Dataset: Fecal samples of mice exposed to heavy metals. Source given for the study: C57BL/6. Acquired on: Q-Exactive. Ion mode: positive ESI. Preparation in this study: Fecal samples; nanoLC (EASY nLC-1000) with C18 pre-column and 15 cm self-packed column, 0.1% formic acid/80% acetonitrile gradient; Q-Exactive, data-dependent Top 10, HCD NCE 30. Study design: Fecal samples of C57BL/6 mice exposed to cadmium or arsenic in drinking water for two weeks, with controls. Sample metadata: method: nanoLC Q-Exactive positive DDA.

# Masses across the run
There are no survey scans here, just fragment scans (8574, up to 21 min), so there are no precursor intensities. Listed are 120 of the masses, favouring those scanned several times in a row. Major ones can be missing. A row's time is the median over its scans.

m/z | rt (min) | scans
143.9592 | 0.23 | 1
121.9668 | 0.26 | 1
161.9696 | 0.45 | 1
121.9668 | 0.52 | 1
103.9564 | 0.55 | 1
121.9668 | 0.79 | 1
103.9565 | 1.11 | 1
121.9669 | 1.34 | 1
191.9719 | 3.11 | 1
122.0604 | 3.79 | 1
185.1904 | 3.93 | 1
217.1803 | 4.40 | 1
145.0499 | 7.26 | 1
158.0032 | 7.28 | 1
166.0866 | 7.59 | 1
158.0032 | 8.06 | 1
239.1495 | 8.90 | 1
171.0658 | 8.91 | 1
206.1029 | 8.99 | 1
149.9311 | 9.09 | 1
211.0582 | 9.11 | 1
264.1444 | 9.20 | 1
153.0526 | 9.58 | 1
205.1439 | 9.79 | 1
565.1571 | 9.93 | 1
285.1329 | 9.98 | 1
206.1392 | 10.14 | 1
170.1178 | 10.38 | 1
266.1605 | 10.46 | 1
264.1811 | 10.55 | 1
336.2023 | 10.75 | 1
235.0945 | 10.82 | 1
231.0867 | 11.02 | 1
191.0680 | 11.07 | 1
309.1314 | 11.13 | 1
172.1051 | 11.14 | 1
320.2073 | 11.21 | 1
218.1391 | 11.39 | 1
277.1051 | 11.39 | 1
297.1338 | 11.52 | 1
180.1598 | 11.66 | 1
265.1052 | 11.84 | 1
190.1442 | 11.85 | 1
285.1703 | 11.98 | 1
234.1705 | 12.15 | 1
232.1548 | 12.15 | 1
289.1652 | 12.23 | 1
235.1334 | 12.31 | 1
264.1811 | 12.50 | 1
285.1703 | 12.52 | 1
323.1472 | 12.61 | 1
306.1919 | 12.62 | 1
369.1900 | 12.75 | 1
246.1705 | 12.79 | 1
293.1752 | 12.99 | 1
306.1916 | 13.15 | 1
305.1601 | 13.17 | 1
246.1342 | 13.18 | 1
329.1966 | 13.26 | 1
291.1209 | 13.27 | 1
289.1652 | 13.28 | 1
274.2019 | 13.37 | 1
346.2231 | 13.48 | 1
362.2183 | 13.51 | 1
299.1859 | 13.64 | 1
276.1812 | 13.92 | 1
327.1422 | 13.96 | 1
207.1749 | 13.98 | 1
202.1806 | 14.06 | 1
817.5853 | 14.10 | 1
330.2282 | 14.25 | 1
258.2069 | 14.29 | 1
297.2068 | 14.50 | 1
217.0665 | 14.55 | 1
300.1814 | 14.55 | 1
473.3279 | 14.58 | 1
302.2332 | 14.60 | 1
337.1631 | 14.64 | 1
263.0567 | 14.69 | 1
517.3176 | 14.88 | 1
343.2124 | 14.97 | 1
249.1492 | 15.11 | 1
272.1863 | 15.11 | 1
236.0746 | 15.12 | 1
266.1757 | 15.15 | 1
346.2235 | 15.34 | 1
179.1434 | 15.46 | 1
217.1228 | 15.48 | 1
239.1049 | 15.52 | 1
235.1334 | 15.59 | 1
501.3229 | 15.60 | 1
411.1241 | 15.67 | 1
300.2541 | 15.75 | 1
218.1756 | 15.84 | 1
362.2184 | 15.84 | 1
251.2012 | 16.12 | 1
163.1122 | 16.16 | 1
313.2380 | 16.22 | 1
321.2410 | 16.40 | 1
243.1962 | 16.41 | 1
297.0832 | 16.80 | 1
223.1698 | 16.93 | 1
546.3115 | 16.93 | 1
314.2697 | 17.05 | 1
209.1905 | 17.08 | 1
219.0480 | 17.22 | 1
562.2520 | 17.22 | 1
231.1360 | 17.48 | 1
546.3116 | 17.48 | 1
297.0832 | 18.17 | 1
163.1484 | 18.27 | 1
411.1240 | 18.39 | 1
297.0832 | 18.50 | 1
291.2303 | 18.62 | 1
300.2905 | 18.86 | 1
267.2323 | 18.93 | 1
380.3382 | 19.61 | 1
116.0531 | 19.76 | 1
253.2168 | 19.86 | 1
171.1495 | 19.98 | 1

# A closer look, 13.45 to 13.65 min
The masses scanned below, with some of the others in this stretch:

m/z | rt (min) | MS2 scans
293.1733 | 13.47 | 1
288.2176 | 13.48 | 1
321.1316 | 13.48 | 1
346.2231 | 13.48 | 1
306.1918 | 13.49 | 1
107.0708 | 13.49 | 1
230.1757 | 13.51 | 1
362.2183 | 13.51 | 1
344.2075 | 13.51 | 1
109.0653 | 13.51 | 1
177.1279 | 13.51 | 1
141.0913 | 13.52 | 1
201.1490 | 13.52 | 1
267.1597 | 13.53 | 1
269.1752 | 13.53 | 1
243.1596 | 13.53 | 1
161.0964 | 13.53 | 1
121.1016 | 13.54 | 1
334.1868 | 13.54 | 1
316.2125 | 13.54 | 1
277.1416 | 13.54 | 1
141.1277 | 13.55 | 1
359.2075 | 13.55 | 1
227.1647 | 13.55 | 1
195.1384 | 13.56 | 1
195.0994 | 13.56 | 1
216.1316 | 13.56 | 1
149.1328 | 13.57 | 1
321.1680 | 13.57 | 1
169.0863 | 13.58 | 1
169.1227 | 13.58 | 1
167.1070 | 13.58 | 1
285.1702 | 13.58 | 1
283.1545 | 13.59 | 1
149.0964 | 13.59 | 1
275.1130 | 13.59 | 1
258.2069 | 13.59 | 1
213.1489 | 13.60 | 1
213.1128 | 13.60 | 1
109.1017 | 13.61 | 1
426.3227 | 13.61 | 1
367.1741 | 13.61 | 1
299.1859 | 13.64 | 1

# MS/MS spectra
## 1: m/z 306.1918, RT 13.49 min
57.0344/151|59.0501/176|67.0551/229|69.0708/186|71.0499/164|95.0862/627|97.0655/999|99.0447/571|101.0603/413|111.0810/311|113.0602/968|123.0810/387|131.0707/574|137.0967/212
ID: Ion C14H28NO6+, likely [M+NH4]+ of C14H24O6; structure open. Confidence 0.94.
Fragment ions:
  137.0967 = C9H13O+
  131.0707 = C6H11O3+
  123.0810 = C8H11O+
  113.0602 = C6H9O2+
  111.0810 = C7H11O+
  101.0603 = C5H9O2+
  99.0447 = C5H7O2+
  97.0655 = C6H9O+
  95.0862 = C7H11+
  71.0499 = C4H7O+
  69.0708 = C5H9+
  67.0551 = C5H7+
  59.0501 = C3H7O+
  57.0344 = C3H5O+

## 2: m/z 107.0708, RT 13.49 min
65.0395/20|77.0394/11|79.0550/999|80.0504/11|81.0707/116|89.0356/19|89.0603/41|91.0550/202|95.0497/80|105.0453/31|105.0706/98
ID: Ion C4H11O3+, likely [M+H]+ of C4H10O3; structure open. Some main peaks are unassigned, so the spectrum may be mixed.

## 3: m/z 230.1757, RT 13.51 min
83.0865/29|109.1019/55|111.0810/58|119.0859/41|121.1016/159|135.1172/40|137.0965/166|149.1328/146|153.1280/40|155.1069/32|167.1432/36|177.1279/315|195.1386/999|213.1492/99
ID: Ion C12H24NO3+, likely [M+NH4]+ of C12H20O3; structure open. Confidence 0.96. Likely class: Lactones.
Fragment ions:
  213.1492 = C12H21O3+
  195.1386 = C12H19O2+
  177.1279 = C12H17O+
  149.1328 = C11H17+
  137.0965 = C9H13O+
  135.1172 = C10H15+
  121.1016 = C9H13+
  119.0859 = C9H11+
  111.0810 = C7H11O+
  109.1019 = C8H13+

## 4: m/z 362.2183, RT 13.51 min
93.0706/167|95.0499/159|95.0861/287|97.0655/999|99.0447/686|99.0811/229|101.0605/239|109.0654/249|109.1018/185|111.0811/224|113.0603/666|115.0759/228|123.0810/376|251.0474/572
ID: Ion C17H32NO7+, likely [M+NH4]+ of C17H28O7; structure open. Confidence 0.85.
Fragment ions:
  123.0810 = C8H11O+
  115.0759 = C6H11O2+
  113.0603 = C6H9O2+
  111.0811 = C7H11O+
  109.1018 = C8H13+
  109.0654 = C7H9O+
  101.0605 = C5H9O2+
  99.0811 = C6H11O+
  99.0447 = C5H7O2+
  97.0655 = C6H9O+
  95.0861 = C7H11+
  95.0499 = C6H7O+
  93.0706 = C7H9+

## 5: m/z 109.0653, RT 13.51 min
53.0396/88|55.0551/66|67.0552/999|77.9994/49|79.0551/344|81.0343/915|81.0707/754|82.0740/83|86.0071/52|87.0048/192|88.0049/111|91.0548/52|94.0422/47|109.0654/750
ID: Composition C7H9O+; not identified further. Confidence 1.00.
Fragment ions:
  109.0654 = C7H9O+ precursor
  91.0548 = C7H7+
  81.0707 = C6H9+
  81.0343 = C5H5O+
  79.0551 = C6H7+
  67.0552 = C5H7+
  55.0551 = C4H7+
  53.0396 = C4H5+

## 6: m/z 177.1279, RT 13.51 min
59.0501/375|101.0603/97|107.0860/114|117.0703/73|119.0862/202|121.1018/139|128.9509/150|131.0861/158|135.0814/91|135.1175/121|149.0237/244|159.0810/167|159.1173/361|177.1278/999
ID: Composition C12H17O+; not identified further. Confidence 1.00.
Fragment ions:
  177.1278 = C12H17O+ precursor
  159.1173 = C12H15+
  135.1175 = C10H15+
  135.0814 = C9H11O+
  131.0861 = C10H11+
  121.1018 = C9H13+
  119.0862 = C9H11+
  117.0703 = C9H9+
  107.0860 = C8H11+
  59.0501 = C3H7O+

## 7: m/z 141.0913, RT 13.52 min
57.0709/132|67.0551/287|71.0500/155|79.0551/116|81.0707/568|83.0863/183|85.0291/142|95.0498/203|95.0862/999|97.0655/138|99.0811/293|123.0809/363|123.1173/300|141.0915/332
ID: Composition C8H13O2+; not identified further. Confidence 1.00.
Fragment ions:
  141.0915 = C8H13O2+ precursor
  123.0809 = C8H11O+
  99.0811 = C6H11O+
  97.0655 = C6H9O+
  95.0862 = C7H11+
  95.0498 = C6H7O+
  85.0291 = C4H5O2+
  83.0863 = C6H11+
  81.0707 = C6H9+
  79.0551 = C6H7+
  71.0500 = C4H7O+
  67.0551 = C5H7+
  57.0709 = C4H9+

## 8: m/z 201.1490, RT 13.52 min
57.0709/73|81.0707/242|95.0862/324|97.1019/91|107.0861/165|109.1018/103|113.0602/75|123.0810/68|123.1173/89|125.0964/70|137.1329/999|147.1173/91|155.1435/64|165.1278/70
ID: Ion C11H21O3+, likely [M+H]+ of C11H20O3; structure open. Confidence 0.84.
Candidates for C11H20O3 [M+H]+, with the chance of each:
  9-acetyl pelargonic acid, CC(=O)CCCCCCCCC(=O)O 26%
  other 74%
Fragment ions:
  165.1278 = C11H17O+
  155.1435 = C10H19O+
  147.1173 = C11H15+
  137.1329 = C10H17+
  125.0964 = C8H13O+
  123.1173 = C9H15+
  123.0810 = C8H11O+
  113.0602 = C6H9O2+
  109.1018 = C8H13+
  107.0861 = C8H11+
  97.1019 = C7H13+
  95.0862 = C7H11+
  81.0707 = C6H9+
  57.0709 = C4H9+

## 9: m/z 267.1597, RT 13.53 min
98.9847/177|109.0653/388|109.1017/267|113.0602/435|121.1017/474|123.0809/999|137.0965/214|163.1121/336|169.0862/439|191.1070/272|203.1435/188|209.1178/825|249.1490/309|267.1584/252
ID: Composition C15H23O4+; not identified further. Confidence 1.00.
Fragment ions:
  267.1584 = C15H23O4+ precursor
  249.1490 = C15H21O3+
  209.1178 = C12H17O3+
  203.1435 = C14H19O+
  191.1070 = C12H15O2+
  169.0862 = C9H13O3+
  163.1121 = C11H15O+
  137.0965 = C9H13O+
  123.0809 = C8H11O+
  121.1017 = C9H13+
  113.0602 = C6H9O2+
  109.1017 = C8H13+
  109.0653 = C7H9O+

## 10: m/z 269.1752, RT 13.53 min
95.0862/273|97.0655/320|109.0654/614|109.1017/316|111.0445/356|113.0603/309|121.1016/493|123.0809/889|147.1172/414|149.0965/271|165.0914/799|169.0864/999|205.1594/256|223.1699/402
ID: Ion C15H25O4+, likely [M+H]+ of C15H24O4; structure open. Confidence 0.80.
Fragment ions:
  223.1699 = C14H23O2+
  205.1594 = C14H21O+
  169.0864 = C9H13O3+
  165.0914 = C10H13O2+
  149.0965 = C10H13O+
  147.1172 = C11H15+
  123.0809 = C8H11O+
  121.1016 = C9H13+
  113.0603 = C6H9O2+
  111.0445 = C6H7O2+
  109.1017 = C8H13+
  109.0654 = C7H9O+
  97.0655 = C6H9O+
  95.0862 = C7H11+

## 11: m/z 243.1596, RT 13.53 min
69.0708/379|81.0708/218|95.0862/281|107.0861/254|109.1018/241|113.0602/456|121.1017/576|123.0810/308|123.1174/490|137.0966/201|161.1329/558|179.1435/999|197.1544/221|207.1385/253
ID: Ion C13H23O4+, likely [M+H]+ of C13H22O4; structure open. Confidence 0.90.
Fragment ions:
  207.1385 = C13H19O2+
  197.1544 = C12H21O2+
  179.1435 = C12H19O+
  161.1329 = C12H17+
  137.0966 = C9H13O+
  123.1174 = C9H15+
  123.0810 = C8H11O+
  121.1017 = C9H13+
  113.0602 = C6H9O2+
  109.1018 = C8H13+
  107.0861 = C8H11+
  95.0862 = C7H11+
  81.0708 = C6H9+
  69.0708 = C5H9+

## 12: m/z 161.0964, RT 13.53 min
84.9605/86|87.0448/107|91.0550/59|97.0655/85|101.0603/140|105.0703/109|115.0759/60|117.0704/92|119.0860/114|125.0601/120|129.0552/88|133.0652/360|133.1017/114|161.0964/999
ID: Composition C11H13O+; not identified further. Confidence 0.99.
Candidates for C11H14O2 [M+H-H2O]+, with the chance of each:
  3-(4-ethylphenyl)propanoic Acid, CCc1ccc(CCC(=O)O)cc1 11%
  Ethyl 3-phenylpropionate, CCOC(=O)CCc1ccccc1 4%
  other 85%
Fragment ions:
  161.0964 = C11H13O+ precursor
  133.1017 = C10H13+
  133.0652 = C9H9O+
  119.0860 = C9H11+
  117.0704 = C9H9+
  105.0703 = C8H9+
  97.0655 = C6H9O+
  91.0550 = C7H7+

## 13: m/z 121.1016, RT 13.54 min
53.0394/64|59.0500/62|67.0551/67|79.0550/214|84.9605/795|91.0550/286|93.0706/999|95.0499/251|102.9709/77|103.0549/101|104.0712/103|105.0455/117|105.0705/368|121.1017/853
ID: Composition C9H13+; not identified further. Confidence 1.00.
Candidates for C9H14O [M+H-H2O]+, with the chance of each:
  2-methylocta-3,5,7-trien-2-ol, C=CC=CC=CC(C)(C)O 6%
  nona-3,5,7-trien-2-ol, CC=CC=CC=CC(C)O 6%
  2,6-dimethylhept-5-en-3-yn-2-ol, CC(C)=CC#CC(C)(C)O 4%
  other 84%
Fragment ions:
  121.1017 = C9H13+ precursor
  105.0705 = C8H9+
  93.0706 = C7H9+
  91.0550 = C7H7+
  79.0550 = C6H7+
  67.0551 = C5H7+
  53.0394 = C4H5+

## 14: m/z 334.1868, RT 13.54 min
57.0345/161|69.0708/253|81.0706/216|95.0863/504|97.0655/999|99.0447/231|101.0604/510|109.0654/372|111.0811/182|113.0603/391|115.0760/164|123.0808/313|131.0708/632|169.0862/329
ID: Ion C15H28NO7+, likely [M+NH4]+ of C15H24O7; structure open. Confidence 0.91.
Candidates for C15H24O7 [M+NH4]+, with the chance of each:
  CC1(C)OCC(C2OC(C)(C)OC2C2OC(C)(C)OC2=O)O1 11%
  other 89%
Fragment ions:
  169.0862 = C9H13O3+
  131.0708 = C6H11O3+
  123.0808 = C8H11O+
  115.0760 = C6H11O2+
  113.0603 = C6H9O2+
  111.0811 = C7H11O+
  109.0654 = C7H9O+
  101.0604 = C5H9O2+
  99.0447 = C5H7O2+
  97.0655 = C6H9O+
  95.0863 = C7H11+
  81.0706 = C6H9+
  69.0708 = C5H9+
  57.0345 = C3H5O+

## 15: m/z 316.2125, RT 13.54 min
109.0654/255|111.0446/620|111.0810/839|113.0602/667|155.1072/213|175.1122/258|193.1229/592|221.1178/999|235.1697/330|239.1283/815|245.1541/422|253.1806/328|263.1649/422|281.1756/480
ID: Ion C16H30NO5+, likely [M+NH4]+ of C16H26O5; structure open. Confidence 0.88.
Fragment ions:
  281.1756 = C16H25O4+
  263.1649 = C16H23O3+
  253.1806 = C15H25O3+
  245.1541 = C16H21O2+
  239.1283 = C13H19O4+
  235.1697 = C15H23O2+
  221.1178 = C13H17O3+
  155.1072 = C9H15O2+
  113.0602 = C6H9O2+
  111.0810 = C7H11O+
  111.0446 = C6H7O2+
  109.0654 = C7H9O+

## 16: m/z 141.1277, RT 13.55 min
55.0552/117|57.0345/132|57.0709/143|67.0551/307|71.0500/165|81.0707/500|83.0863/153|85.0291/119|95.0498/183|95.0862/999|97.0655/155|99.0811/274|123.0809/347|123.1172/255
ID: Ion C9H17O+, likely [M+H]+ of C9H16O; structure open. Confidence 0.97.
Fragment ions:
  123.1172 = C9H15+
  99.0811 = C6H11O+
  97.0655 = C6H9O+
  95.0862 = C7H11+
  83.0863 = C6H11+
  81.0707 = C6H9+
  71.0500 = C4H7O+
  67.0551 = C5H7+
  57.0709 = C4H9+
  57.0345 = C3H5O+
  55.0552 = C4H7+

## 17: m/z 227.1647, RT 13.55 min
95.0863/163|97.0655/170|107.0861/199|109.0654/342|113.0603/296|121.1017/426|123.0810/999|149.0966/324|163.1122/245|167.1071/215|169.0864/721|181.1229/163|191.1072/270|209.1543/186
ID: Ion C13H23O3+, likely [M+H]+ of C13H22O3; structure open. Confidence 0.97.
Fragment ions:
  209.1543 = C13H21O2+
  181.1229 = C11H17O2+
  169.0864 = C9H13O3+
  167.1071 = C10H15O2+
  163.1122 = C11H15O+
  149.0966 = C10H13O+
  123.0810 = C8H11O+
  121.1017 = C9H13+
  113.0603 = C6H9O2+
  109.0654 = C7H9O+
  107.0861 = C8H11+
  97.0655 = C6H9O+
  95.0863 = C7H11+

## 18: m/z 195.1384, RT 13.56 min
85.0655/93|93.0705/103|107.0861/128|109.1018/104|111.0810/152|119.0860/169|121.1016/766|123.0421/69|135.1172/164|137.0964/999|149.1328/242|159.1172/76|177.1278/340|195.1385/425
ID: Composition C12H19O2+; not identified further. Confidence 1.00.
Fragment ions:
  195.1385 = C12H19O2+ precursor
  177.1278 = C12H17O+
  159.1172 = C12H15+
  149.1328 = C11H17+
  137.0964 = C9H13O+
  135.1172 = C10H15+
  121.1016 = C9H13+
  119.0860 = C9H11+
  111.0810 = C7H11O+
  109.1018 = C8H13+
  107.0861 = C8H11+
  93.0705 = C7H9+
  85.0655 = C5H9O+

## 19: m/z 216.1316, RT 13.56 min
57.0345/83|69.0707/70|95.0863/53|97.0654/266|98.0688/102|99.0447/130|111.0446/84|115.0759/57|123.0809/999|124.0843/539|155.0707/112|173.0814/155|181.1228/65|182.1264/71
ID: Ion C11H19O4+, likely [M+H]+ of C11H18O4; structure open. What was isolated is the M+1 isotope of that ion. Confidence 0.85.

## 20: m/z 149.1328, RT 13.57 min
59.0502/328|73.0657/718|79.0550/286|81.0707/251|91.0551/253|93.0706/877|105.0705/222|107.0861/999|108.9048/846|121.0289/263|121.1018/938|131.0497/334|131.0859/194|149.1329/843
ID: Composition C11H17+; not identified further. Confidence 1.00.
Candidates for C11H18O [M+H-H2O]+, with the chance of each:
  2-(4-methylcyclohex-3-en-1-yl)but-3-en-2-ol, C=CC(C)(O)C1CC=C(C)CC1 6%
  Nopol, CC1(C)C2CC=C(CCO)C1C2 5%
  other 89%
Fragment ions:
  149.1329 = C11H17+ precursor
  121.1018 = C9H13+
  107.0861 = C8H11+
  105.0705 = C8H9+
  93.0706 = C7H9+
  91.0551 = C7H7+
  81.0707 = C6H9+
  79.0550 = C6H7+

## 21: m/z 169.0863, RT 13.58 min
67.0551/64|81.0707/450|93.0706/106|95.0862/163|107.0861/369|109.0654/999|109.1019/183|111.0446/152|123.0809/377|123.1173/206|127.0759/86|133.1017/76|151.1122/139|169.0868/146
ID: Composition C9H13O3+; not identified further. Confidence 0.99.
Fragment ions:
  169.0868 = C9H13O3+ precursor
  127.0759 = C7H11O2+
  123.0809 = C8H11O+
  111.0446 = C6H7O2+
  109.0654 = C7H9O+
  107.0861 = C8H11+
  95.0862 = C7H11+
  93.0706 = C7H9+
  81.0707 = C6H9+
  67.0551 = C5H7+

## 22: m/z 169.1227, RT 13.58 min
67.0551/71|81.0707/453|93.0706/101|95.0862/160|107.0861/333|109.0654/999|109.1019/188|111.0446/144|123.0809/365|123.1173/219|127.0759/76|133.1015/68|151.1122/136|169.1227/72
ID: Composition C10H17O2+; not identified further. Confidence 1.00.
Fragment ions:
  169.1227 = C10H17O2+ precursor
  151.1122 = C10H15O+
  133.1015 = C10H13+
  127.0759 = C7H11O2+
  123.1173 = C9H15+
  123.0809 = C8H11O+
  111.0446 = C6H7O2+
  109.1019 = C8H13+
  109.0654 = C7H9O+
  107.0861 = C8H11+
  95.0862 = C7H11+
  93.0706 = C7H9+
  81.0707 = C6H9+
  67.0551 = C5H7+

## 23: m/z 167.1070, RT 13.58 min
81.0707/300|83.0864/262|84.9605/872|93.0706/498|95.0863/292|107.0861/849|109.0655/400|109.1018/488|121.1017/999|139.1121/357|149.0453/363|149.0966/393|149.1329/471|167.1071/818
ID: Composition C10H15O2+; not identified further. May be an in-source fragment. Confidence 1.00.
Fragment ions:
  167.1071 = C10H15O2+ precursor
  149.0966 = C10H13O+
  139.1121 = C9H15O+
  121.1017 = C9H13+
  109.1018 = C8H13+
  109.0655 = C7H9O+
  107.0861 = C8H11+
  95.0863 = C7H11+
  93.0706 = C7H9+
  83.0864 = C6H11+
  81.0707 = C6H9+

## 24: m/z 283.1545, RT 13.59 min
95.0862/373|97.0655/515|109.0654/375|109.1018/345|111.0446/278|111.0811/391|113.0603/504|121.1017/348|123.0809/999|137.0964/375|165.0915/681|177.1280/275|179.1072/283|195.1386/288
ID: Ion C15H23O5+, likely [M+H]+ of C15H22O5; structure open. Confidence 0.73.
Candidates for C15H22O5 [M+H]+, with the chance of each:
  artemisinin, CC1CCC2C(C)C(=O)OC3OC4(C)CCC1C32OO4 22%
  CC(C=CC1(O)C2(C)COC1(C)CC(O)C2)=CC(=O)O 9%
  CC1CCC23OOC(C)(O2)C2OC3(C1)C(C)C(=O)C2C 5%
  other 64%
Fragment ions:
  195.1386 = C12H19O2+
  179.1072 = C11H15O2+
  177.1280 = C12H17O+
  165.0915 = C10H13O2+
  137.0964 = C9H13O+
  123.0809 = C8H11O+
  121.1017 = C9H13+
  113.0603 = C6H9O2+
  111.0811 = C7H11O+
  111.0446 = C6H7O2+
  109.1018 = C8H13+
  109.0654 = C7H9O+
  97.0655 = C6H9O+
  95.0862 = C7H11+

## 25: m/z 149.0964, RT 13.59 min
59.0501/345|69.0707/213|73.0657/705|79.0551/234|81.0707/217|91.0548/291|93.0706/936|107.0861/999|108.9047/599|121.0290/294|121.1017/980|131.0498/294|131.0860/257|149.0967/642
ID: Composition C10H13O+; not identified further. Confidence 1.00.
Fragment ions:
  149.0967 = C10H13O+ precursor
  131.0860 = C10H11+
  121.1017 = C9H13+
  107.0861 = C8H11+
  93.0706 = C7H9+
  91.0548 = C7H7+
  81.0707 = C6H9+
  79.0551 = C6H7+
  73.0657 = C4H9O+
  69.0707 = C5H9+
  59.0501 = C3H7O+

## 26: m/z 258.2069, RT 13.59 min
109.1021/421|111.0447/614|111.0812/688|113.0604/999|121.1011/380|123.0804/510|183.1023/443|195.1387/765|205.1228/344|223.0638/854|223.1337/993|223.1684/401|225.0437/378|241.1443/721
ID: Ion C14H28NO3+, likely [M+NH4]+ of C14H24O3; structure open. Confidence 0.74.
Fragment ions:
  195.1387 = C12H19O2+
  123.0804 = C8H11O+
  121.1011 = C9H13+
  113.0604 = C6H9O2+
  111.0812 = C7H11O+
  111.0447 = C6H7O2+
  109.1021 = C8H13+

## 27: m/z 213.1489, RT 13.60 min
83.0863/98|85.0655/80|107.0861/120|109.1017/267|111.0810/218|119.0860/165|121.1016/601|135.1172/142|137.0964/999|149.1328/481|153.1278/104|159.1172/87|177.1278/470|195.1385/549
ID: Ion C12H21O3+, likely [M+H]+ of C12H20O3; structure open. Confidence 0.94.
Fragment ions:
  195.1385 = C12H19O2+
  177.1278 = C12H17O+
  159.1172 = C12H15+
  153.1278 = C10H17O+
  149.1328 = C11H17+
  137.0964 = C9H13O+
  135.1172 = C10H15+
  121.1016 = C9H13+
  119.0860 = C9H11+
  111.0810 = C7H11O+
  109.1017 = C8H13+
  107.0861 = C8H11+
  85.0655 = C5H9O+
  83.0863 = C6H11+

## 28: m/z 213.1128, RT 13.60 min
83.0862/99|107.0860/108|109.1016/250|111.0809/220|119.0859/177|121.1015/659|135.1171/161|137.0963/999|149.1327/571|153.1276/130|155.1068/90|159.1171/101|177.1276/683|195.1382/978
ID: Composition C11H17O4+; not identified further. Confidence 0.93.
Fragment ions:
  155.1068 = C9H15O2+
  137.0963 = C9H13O+
  135.1171 = C10H15+
  121.1015 = C9H13+
  119.0859 = C9H11+
  111.0809 = C7H11O+
  109.1016 = C8H13+
  107.0860 = C8H11+
  83.0862 = C6H11+

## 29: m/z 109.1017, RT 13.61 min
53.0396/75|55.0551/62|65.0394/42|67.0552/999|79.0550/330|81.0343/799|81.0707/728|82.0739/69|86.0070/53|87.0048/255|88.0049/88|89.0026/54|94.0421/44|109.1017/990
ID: Composition C8H13+; not identified further. Confidence 0.97.
Fragment ions:
  109.1017 = C8H13+ precursor
  81.0707 = C6H9+
  79.0550 = C6H7+
  67.0552 = C5H7+
  65.0394 = C5H5+
  55.0551 = C4H7+
  53.0396 = C4H5+

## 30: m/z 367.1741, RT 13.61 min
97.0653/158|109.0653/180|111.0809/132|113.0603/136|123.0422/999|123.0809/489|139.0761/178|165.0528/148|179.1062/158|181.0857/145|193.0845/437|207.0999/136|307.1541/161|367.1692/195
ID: Ion formula probably C17H28NaO7+. This spectrum alone may not be enough to confirm it. Confidence 0.69.
Fragment ions:
  307.1541 = C15H24NaO5+
  207.0999 = C10H16NaO3+
  193.0845 = C9H14NaO3+
  179.1062 = C9H16NaO2+
  165.0528 = C7H10NaO3+
  139.0761 = C8H11O2+
  123.0809 = C8H11O+
  123.0422 = C5H8NaO2+
  113.0603 = C6H9O2+
  111.0809 = C7H11O+
  109.0653 = C7H9O+
  97.0653 = C6H9O+

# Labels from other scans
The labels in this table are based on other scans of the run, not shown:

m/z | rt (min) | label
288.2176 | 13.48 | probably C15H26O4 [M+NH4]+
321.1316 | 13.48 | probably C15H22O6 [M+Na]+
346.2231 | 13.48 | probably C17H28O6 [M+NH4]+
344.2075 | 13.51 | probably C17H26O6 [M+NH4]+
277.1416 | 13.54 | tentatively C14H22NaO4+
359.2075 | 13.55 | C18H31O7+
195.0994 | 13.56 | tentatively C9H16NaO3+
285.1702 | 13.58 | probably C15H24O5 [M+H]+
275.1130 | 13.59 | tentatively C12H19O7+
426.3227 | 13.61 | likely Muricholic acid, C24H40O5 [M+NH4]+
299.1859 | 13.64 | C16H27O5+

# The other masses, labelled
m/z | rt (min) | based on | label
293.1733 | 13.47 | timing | probably [M+Na]+ of the molecule that gives 288.2176 (C15H26O4)
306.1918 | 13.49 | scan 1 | probably C14H24O6 [M+NH4]+
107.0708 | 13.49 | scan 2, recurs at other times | probably C4H10O3 [M+H]+ (the spectrum may be mixed) (perhaps background, or a peak's tail)
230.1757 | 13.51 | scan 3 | probably C12H20O3 [M+NH4]+
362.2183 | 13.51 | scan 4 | probably C17H28O7 [M+NH4]+
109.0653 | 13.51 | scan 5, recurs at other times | C7H9O+ (perhaps background, or a peak's tail)
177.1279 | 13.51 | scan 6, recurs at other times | C12H17O+ (perhaps background, or a peak's tail)
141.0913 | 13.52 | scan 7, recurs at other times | C8H13O2+ (perhaps background, or a peak's tail)
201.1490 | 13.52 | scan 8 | probably C11H20O3 [M+H]+
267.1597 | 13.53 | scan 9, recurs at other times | C15H23O4+ (perhaps background, or a peak's tail)
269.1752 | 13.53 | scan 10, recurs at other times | probably C15H24O4 [M+H]+ (perhaps background, or a peak's tail)
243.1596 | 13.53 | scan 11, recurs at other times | probably C13H22O4 [M+H]+ (perhaps background, or a peak's tail)
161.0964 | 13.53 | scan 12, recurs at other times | C11H13O+ (perhaps background, or a peak's tail)
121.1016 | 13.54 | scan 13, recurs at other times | C9H13+ (perhaps background, or a peak's tail)
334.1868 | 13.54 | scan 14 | probably C15H24O7 [M+NH4]+
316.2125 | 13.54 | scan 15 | probably C16H26O5 [M+NH4]+
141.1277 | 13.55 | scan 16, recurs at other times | probably C9H16O [M+H]+ (perhaps background, or a peak's tail)
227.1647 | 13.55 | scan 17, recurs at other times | probably C13H22O3 [M+H]+ (perhaps background, or a peak's tail)
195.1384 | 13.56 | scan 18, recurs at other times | C12H19O2+ (perhaps background, or a peak's tail)
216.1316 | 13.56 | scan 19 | perhaps an isotope peak of C11H19O4+
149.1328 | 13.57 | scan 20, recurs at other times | C11H17+ (perhaps background, or a peak's tail)
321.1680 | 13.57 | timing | probably [M+Na]+ of the molecule that gives 316.2125 (C16H26O5)
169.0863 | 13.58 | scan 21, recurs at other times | C9H13O3+ (perhaps background, or a peak's tail)
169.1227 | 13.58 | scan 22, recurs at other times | C10H17O2+ (perhaps background, or a peak's tail)
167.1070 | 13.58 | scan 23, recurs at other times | C10H15O2+ (perhaps background, or a peak's tail)
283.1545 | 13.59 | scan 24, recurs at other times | probably C15H22O5 [M+H]+ (perhaps background, or a peak's tail)
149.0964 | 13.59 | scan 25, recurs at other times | C10H13O+ (perhaps background, or a peak's tail)
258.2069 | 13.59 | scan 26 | probably C14H24O3 [M+NH4]+
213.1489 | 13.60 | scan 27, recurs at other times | probably C12H20O3 [M+H]+ (perhaps background, or a peak's tail)
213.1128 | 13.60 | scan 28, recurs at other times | C11H17O4+ (perhaps background, or a peak's tail)
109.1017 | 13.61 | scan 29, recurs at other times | C8H13+ (perhaps background, or a peak's tail)
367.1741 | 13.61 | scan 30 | tentatively C17H28NaO7+

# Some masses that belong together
- At 13.48 min, 2 masses probably come from one molecule, C15H26O4: 288.2176 [M+NH4]+ and 293.1733 [M+Na]+.
- At 13.54 min, 2 masses probably come from one molecule, C16H26O5: 316.2125 [M+NH4]+ and 321.1680 [M+Na]+.